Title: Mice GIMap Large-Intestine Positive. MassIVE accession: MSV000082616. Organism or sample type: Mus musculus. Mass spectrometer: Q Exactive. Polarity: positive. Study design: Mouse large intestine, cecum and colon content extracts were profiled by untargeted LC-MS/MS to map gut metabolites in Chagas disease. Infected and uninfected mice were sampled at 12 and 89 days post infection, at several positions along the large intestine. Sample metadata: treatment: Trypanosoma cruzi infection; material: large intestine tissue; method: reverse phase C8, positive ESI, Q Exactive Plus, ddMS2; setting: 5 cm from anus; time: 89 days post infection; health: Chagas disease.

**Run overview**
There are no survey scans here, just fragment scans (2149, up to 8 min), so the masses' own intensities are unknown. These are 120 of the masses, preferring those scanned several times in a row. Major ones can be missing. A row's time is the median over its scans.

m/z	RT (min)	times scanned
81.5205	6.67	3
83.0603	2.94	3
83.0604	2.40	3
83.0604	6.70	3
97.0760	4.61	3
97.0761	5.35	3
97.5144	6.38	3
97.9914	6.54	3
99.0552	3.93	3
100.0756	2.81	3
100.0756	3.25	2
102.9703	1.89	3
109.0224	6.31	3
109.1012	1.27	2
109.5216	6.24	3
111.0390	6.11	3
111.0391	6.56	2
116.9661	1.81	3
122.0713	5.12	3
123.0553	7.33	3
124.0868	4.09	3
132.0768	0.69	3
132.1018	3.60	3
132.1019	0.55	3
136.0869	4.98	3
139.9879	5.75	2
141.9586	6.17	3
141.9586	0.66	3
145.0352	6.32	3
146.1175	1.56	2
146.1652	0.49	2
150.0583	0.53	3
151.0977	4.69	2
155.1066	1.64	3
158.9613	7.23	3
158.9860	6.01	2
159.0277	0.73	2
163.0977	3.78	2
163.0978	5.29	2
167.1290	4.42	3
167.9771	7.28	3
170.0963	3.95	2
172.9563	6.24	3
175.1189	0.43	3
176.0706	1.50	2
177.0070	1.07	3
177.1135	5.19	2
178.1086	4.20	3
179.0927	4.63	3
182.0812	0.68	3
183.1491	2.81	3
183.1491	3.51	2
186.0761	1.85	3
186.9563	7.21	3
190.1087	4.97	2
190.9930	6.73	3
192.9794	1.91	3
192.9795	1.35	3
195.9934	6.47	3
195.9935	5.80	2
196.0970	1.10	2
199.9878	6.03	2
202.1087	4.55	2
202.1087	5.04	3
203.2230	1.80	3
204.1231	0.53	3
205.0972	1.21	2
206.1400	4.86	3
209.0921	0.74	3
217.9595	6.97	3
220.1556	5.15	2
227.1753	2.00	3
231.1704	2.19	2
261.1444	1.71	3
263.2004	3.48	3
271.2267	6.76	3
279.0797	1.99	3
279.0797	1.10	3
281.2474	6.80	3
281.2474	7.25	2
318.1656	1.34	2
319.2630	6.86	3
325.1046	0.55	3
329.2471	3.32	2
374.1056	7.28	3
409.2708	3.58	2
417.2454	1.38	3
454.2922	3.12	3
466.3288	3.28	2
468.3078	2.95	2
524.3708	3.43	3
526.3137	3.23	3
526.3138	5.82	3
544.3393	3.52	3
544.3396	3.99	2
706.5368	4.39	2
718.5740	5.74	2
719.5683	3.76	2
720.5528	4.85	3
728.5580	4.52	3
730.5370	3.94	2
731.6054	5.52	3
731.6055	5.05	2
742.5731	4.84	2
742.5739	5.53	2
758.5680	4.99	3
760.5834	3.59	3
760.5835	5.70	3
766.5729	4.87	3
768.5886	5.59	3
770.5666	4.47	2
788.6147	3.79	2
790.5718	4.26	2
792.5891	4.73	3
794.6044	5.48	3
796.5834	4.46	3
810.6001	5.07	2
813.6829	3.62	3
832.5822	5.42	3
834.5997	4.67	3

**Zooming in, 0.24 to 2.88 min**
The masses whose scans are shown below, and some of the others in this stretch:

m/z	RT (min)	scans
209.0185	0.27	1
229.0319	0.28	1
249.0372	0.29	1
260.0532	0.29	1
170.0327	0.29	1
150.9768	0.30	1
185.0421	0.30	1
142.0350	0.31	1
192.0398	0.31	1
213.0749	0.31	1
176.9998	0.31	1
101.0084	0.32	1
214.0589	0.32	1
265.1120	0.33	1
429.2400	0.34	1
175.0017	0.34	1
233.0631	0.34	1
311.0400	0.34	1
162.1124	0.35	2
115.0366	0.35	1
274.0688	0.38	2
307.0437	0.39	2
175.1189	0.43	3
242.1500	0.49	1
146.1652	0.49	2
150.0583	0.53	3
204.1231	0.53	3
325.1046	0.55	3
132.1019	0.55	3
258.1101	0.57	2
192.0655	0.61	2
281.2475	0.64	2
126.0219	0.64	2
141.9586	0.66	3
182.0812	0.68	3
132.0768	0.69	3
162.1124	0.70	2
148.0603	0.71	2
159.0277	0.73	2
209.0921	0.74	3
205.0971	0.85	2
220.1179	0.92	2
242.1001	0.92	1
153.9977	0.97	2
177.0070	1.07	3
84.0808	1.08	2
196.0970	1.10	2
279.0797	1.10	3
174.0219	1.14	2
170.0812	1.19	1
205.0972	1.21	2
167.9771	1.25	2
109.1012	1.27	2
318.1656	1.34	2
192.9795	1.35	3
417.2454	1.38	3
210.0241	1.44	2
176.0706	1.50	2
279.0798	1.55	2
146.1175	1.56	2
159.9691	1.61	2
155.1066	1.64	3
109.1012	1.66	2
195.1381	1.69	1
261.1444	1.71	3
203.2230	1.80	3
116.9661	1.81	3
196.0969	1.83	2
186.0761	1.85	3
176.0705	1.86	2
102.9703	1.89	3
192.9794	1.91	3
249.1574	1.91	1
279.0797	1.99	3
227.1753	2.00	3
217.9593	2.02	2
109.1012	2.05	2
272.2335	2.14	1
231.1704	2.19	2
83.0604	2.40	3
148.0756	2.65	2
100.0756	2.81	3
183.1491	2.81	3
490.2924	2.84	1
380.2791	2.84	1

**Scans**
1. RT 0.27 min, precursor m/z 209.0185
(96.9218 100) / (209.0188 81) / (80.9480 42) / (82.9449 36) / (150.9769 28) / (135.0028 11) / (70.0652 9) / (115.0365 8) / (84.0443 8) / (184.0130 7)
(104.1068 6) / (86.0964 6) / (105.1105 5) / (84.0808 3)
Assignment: Small ions: 84.0443 C4H6NO+. Formula: undetermined. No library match.

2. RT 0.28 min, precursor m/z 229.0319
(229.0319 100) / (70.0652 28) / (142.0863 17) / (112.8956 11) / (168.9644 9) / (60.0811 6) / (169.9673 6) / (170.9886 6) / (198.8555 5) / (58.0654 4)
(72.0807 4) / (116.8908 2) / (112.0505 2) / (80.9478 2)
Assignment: Formula: undetermined. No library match.

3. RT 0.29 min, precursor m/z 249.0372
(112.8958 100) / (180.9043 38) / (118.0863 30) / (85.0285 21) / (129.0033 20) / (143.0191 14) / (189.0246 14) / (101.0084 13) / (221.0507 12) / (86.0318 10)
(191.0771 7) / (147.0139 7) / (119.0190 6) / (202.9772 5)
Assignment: Small ions: 85.0285 C4H5O2+. Formula: undetermined. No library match.

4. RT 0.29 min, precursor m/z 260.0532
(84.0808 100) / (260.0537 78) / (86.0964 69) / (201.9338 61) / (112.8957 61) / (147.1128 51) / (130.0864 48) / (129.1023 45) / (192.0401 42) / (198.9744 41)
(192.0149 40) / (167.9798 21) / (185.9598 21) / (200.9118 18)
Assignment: Tentative composition C6H15NO8P+. This spectrum alone may not be enough to confirm it.

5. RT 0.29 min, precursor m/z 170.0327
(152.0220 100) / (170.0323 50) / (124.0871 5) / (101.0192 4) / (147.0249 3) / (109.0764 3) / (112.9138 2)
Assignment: [M+K]+ of C4H9N3O2, probably Creatine, CN(CC(=O)O)C(=N)N. Another ion of the same compound would help confirm this. (p = 0.80).
Peak formulas, by exact mass: 170.0323 C4H9KN3O2+ (precursor); 152.0220 C4H7KN3O+

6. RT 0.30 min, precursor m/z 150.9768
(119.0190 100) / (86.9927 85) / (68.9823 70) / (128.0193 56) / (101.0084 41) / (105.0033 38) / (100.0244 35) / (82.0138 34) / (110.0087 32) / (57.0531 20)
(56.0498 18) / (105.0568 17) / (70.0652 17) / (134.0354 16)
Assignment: Formula: undetermined. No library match.

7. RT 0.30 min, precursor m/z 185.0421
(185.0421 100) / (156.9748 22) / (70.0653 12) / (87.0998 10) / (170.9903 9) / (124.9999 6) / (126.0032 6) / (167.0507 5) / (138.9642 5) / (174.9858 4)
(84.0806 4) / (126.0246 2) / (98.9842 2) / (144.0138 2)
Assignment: Formula: undetermined. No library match.

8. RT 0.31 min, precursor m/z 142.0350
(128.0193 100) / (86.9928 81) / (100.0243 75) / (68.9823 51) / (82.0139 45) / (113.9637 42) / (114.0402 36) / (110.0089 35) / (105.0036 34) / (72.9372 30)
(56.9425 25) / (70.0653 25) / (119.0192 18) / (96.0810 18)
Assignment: Precursor loses CO to 114.0402, CH4O to 110.0089, C2H2O to 100.0243, C2H4O2 to 82.0139. Formula: undetermined. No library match.

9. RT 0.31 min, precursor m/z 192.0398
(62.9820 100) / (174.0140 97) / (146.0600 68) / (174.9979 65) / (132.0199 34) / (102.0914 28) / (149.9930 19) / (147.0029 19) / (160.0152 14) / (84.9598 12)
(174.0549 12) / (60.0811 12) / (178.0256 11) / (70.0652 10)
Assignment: Precursor loses C3H6 to 149.9930, C2H4O2 to 132.0199. Formula: undetermined. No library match.

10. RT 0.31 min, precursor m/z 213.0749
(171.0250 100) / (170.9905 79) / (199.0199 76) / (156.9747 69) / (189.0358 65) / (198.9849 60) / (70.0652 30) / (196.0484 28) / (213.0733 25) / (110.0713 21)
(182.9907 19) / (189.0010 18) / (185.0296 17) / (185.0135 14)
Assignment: Tentative composition C6H14KN4O2+. A better scan would help confirm this. Some main peaks are unassigned, so the spectrum may be mixed.

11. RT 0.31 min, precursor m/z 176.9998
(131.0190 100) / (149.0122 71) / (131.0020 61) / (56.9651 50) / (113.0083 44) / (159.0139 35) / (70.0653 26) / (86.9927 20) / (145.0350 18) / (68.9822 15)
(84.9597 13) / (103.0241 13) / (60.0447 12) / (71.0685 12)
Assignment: Formula: undetermined. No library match.

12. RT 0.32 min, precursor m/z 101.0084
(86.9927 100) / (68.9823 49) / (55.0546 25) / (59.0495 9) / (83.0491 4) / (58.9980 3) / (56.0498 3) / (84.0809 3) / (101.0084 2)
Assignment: Reads as magnesium adduct ion (MgC2H5O3+). (p = 0.97)

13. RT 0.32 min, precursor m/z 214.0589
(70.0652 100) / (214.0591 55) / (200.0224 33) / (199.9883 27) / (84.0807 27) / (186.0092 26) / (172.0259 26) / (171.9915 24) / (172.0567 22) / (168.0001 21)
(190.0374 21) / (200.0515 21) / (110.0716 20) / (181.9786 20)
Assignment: Tentative composition C6H13KN3O3+. Another ion of the same compound would help confirm this.

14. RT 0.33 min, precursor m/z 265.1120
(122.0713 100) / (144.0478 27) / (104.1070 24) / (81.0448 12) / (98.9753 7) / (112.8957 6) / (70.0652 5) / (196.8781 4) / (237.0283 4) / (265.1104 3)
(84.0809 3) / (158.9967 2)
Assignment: Ion formula C12H17N4OS+; adduct and structure open. (p = 1.00).
Peak formulas, by exact mass: 265.1104 C12H17N4OS+ (precursor); 144.0478 C6H10NOS+; 122.0713 C6H8N3+; 81.0448 C4H5N2+; 70.0652 C4H8N+

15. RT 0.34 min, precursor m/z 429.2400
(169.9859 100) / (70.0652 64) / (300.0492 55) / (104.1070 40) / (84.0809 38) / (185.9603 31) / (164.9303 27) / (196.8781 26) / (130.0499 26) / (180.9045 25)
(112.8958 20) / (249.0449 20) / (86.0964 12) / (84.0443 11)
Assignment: Small ions: 130.0499 C5H8NO3+, 104.1070 C5H14NO+, 86.0964 C5H12N+, 84.0809 C5H10N+, 84.0443 C4H6NO+, 70.0652 C4H8N+. Possible markers: 104.1070 (choline), 84.0809 (lysine or pipecolate immonium), 70.0652 (proline immonium). Formula: undetermined. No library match.

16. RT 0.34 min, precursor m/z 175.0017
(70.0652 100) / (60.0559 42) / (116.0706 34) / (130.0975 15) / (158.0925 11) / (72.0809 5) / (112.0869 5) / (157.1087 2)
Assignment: Formula: undetermined. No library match.

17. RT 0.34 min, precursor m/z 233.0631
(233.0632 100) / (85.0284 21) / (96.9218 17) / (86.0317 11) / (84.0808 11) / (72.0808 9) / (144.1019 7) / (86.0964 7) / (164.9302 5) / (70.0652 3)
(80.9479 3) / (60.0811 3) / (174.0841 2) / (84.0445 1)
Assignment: Small ions: 84.0445 C4H6NO+, 70.0652 C4H8N+. Formula: undetermined. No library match.

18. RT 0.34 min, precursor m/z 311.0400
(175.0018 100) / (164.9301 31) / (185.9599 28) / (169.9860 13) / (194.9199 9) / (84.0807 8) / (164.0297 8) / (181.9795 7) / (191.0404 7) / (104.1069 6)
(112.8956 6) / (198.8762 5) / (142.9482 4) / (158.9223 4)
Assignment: Small ions: 104.1069 C5H14NO+, 84.0807 C5H10N+. Formula: undetermined. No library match.

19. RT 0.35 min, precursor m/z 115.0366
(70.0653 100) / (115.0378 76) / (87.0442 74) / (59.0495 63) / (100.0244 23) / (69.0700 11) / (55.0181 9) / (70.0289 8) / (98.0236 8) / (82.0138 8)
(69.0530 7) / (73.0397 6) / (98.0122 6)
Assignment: Small ions: 73.0397 C2H5N2O+, 70.0289 C3H4NO+, 59.0495 C3H7O+. Formula: undetermined. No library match.

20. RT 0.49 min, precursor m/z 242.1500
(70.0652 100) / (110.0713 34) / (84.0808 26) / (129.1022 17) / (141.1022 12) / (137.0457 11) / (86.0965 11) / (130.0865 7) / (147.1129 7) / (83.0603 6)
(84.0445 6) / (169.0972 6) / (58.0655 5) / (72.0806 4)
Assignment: Ion formula C11H20N3O3+; adduct and structure open. Another ion of the same compound would help confirm this. (p = 0.94).
Peak formulas, by exact mass: 169.0972 C8H13N2O2+; 147.1129 C6H15N2O2+; 141.1022 C7H13N2O+; 130.0865 C6H12NO2+; 129.1022 C6H13N2O+; 110.0713 C5H8N3+; 86.0965 C5H12N+; 84.0808 C5H10N+; 84.0445 C4H6NO+; 83.0603 C4H7N2+; 72.0806 C4H10N+; 70.0652 C4H8N+; 58.0655 C3H8N+

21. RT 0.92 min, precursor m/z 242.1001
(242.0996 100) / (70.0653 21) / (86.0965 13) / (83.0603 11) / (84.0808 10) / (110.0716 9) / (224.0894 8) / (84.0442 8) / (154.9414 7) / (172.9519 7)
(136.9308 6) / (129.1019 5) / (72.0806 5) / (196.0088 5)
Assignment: Ion C9H17NNaO5+, likely [M+Na]+ of C9H17NO5; structure open. (p = 0.96).
Peak formulas, by exact mass: 242.0996 C9H17NNaO5+ (precursor); 224.0894 C9H15NNaO4+; 86.0965 C5H12N+; 84.0808 C5H10N+; 84.0442 C4H6NO+; 72.0806 C4H10N+; 70.0653 C4H8N+
Structure candidates for C9H17NO5 [M+Na]+, most likely first: pantothenic acid, CC(C)(CO)C(O)C(=O)NCCC(=O)O 0.36; CC(C)(CO)C(O)C(=O)OCCC(N)=O 0.04; not listed 0.60

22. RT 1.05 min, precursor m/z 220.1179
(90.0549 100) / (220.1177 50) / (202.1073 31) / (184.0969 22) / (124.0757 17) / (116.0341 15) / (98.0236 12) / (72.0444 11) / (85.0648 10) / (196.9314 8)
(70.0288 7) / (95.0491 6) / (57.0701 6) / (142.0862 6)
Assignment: Comes out with scan 21, and together they fit one molecule, C9H17NO5, as [M+Na]+ there and [M+H]+ here. Putatively pantothenic acid (C9H17NO5, [M+H]+): CC(C)(CO)C(O)C(=O)NCCC(=O)O.
Peak formulas, by exact mass: 220.1177 C9H18NO5+ (precursor); 202.1073 C9H16NO4+; 184.0969 C9H14NO3+; 142.0862 C7H12NO2+; 124.0757 C7H10NO+; 116.0341 C4H6NO3+; 98.0236 C4H4NO2+; 95.0491 C6H7O+; 90.0549 C3H8NO2+; 85.0648 C5H9O+; 72.0444 C3H6NO+; 70.0288 C3H4NO+; 57.0701 C4H9+

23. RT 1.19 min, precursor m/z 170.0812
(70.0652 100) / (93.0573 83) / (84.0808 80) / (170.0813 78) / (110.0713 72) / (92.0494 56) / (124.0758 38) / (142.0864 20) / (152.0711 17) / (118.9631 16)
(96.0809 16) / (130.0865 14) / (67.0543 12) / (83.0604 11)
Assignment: Ion formula C8H12NO3+; adduct and structure open. (p = 0.98).
Peak formulas, by exact mass: 170.0813 C8H12NO3+ (precursor); 152.0711 C8H10NO2+; 142.0864 C7H12NO2+; 124.0758 C7H10NO+; 96.0809 C6H10N+; 93.0573 C6H7N+•; 92.0494 C6H6N+; 84.0808 C5H10N+; 70.0652 C4H8N+; 67.0543 C5H7+

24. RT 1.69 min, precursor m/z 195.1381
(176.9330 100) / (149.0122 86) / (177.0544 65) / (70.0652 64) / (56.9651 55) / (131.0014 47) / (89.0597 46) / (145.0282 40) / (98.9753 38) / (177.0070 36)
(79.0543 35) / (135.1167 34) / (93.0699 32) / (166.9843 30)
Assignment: Precursor loses C2H4O2 to 135.1167. Small ions: 135.1167 C10H15+, 93.0699 C7H9+, 89.0597 C4H9O2+, 79.0543 C6H7+. Possible markers: 89.0597 (polyethylene glycol unit). Formula: undetermined. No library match.

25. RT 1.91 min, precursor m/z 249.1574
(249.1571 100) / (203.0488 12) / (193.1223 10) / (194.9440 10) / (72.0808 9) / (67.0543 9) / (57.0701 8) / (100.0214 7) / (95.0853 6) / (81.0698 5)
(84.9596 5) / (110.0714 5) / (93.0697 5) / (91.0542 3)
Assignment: Ion formula C12H22N2NaO2+; adduct and structure open. A better scan would help confirm this. (p = 0.94).
Peak formulas, by exact mass: 249.1571 C12H22N2NaO2+ (precursor); 193.1223 C12H17O2+; 95.0853 C7H11+; 93.0697 C7H9+; 91.0542 C7H7+; 81.0698 C6H9+; 72.0808 C4H10N+; 67.0543 C5H7+; 57.0701 C4H9+

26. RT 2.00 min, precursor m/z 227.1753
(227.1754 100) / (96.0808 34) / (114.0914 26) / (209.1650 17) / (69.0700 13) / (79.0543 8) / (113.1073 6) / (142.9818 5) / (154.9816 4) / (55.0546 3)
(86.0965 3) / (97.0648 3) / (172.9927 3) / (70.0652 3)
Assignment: Ion formula C12H23N2O2+; adduct and structure open. (p = 0.99).
Peak formulas, by exact mass: 227.1754 C12H23N2O2+ (precursor); 209.1650 C12H21N2O+; 114.0914 C6H12NO+; 113.1073 C6H13N2+; 97.0648 C6H9O+; 96.0808 C6H10N+; 86.0965 C5H12N+; 79.0543 C6H7+; 70.0652 C4H8N+; 69.0700 C5H9+; 55.0546 C4H7+

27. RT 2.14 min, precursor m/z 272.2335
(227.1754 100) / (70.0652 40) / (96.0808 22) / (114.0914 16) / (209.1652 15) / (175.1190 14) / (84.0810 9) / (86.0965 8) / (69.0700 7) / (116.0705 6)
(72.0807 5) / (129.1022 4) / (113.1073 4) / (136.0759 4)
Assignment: Precursor loses C2H7N to 227.1754. Small ions: 116.0705 C5H10NO2+, 114.0914 C6H12NO+, 96.0808 C6H10N+, 86.0965 C5H12N+, 84.0810 C5H10N+, 70.0652 C4H8N+, 69.0700 C5H9+. Possible markers: 70.0652 (proline immonium). Formula candidates: C14H30N3O2+, score 0.17. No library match.

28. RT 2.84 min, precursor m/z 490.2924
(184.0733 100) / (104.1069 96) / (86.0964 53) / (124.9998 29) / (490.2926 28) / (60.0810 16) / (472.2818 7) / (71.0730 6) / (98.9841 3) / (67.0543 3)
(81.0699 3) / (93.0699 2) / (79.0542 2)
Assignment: Level 3: LPC 16:3 | C24H44NO7P | [M+H]+.
Peak formulas, by exact mass: 490.2926 C24H45NO7P+ (precursor); 472.2818 C24H43NO6P+; 184.0733 C5H15NO4P+; 124.9998 C2H6O4P+; 104.1069 C5H14NO+; 86.0964 C5H12N+; 60.0810 C3H10N+

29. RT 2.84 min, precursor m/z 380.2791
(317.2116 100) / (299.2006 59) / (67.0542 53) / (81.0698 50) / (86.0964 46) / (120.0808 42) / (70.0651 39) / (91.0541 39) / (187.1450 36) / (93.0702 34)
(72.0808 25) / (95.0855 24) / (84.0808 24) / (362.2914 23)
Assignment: Ion formula C22H38NO4+; adduct and structure open. (p = 0.98).
Peak formulas, by exact mass: 317.2116 C20H29O3+; 299.2006 C20H27O2+; 120.0808 C8H10N+; 95.0855 C7H11+; 93.0702 C7H9+; 91.0541 C7H7+; 86.0964 C5H12N+; 84.0808 C5H10N+; 81.0698 C6H9+; 72.0808 C4H10N+; 70.0651 C4H8N+; 67.0542 C5H7+

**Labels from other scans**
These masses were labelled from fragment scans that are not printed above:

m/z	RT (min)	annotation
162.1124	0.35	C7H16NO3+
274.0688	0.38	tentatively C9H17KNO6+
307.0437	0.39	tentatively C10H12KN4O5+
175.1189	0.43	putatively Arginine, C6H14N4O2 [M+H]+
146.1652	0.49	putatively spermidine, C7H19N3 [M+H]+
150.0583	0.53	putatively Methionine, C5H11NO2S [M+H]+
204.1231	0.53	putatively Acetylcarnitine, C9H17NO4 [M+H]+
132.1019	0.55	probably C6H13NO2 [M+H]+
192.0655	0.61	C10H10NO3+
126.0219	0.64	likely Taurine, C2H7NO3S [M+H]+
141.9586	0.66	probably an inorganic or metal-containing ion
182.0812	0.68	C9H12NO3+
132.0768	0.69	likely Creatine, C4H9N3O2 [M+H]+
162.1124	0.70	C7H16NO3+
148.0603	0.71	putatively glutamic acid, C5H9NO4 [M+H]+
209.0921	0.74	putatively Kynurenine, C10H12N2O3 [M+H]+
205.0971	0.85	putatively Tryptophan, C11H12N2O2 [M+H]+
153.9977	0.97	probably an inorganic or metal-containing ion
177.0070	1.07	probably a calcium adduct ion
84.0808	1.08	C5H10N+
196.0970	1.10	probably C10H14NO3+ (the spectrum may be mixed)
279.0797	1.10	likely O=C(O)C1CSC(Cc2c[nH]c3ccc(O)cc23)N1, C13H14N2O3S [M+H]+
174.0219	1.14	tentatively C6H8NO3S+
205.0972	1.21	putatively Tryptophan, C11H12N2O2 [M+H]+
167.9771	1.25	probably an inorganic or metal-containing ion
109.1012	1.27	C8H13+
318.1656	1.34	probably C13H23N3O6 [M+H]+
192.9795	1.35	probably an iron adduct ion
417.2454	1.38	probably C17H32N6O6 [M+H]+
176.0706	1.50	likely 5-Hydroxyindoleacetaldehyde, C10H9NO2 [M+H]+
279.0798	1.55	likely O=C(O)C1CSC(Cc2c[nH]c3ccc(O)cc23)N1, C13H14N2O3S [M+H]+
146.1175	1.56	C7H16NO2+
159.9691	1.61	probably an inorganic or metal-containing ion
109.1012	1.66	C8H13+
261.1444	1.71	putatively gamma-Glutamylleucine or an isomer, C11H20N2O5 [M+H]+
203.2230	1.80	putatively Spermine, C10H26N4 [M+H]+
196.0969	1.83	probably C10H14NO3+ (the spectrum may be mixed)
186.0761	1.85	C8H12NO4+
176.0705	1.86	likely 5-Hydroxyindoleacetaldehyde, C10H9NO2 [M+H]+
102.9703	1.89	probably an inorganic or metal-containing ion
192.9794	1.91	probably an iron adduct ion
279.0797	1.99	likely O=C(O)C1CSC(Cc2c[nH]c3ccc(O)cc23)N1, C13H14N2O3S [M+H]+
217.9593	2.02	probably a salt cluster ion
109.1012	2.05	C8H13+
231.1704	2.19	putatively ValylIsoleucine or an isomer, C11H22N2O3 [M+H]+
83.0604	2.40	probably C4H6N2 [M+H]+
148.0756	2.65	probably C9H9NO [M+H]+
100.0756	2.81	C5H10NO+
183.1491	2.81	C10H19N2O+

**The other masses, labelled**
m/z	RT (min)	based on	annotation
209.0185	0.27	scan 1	not assigned
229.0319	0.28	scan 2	not assigned
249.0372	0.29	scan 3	not assigned
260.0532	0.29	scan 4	tentatively C6H15NO8P+
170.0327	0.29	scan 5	likely Creatine, C4H9N3O2 [M+K]+
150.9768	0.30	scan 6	not assigned
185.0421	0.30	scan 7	not assigned
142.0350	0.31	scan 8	not assigned
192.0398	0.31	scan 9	not assigned
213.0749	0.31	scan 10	tentatively C6H14KN4O2+ (the spectrum may be mixed)
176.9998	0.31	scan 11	not assigned
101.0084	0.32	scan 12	probably a magnesium adduct ion
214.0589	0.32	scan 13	tentatively C6H13KN3O3+
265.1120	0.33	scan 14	C12H17N4OS+
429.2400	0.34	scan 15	not assigned
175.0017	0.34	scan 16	not assigned
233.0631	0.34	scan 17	not assigned
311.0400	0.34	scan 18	not assigned
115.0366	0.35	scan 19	not assigned
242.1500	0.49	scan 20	probably C11H20N3O3+
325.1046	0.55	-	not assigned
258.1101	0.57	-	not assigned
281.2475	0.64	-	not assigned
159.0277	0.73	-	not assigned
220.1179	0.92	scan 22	putatively pantothenic acid, C9H17NO5 [M+H]+
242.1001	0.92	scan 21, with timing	probably [M+Na]+ of the molecule that gives 220.1179 (putatively pantothenic acid)
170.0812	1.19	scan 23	C8H12NO3+
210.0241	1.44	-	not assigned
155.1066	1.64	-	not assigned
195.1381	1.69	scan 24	not assigned
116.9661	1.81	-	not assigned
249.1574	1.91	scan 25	probably C12H22N2NaO2+
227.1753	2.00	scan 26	C12H23N2O2+
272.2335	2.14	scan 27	not assigned
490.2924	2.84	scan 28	LPC 16:3, C24H44NO7P [M+H]+
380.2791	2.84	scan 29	C22H38NO4+

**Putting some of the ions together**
- At 0.92 min, 2 masses probably come from one molecule, putatively pantothenic acid (C9H17NO5): 220.1179 [M+H]+ and 242.1001 [M+Na]+.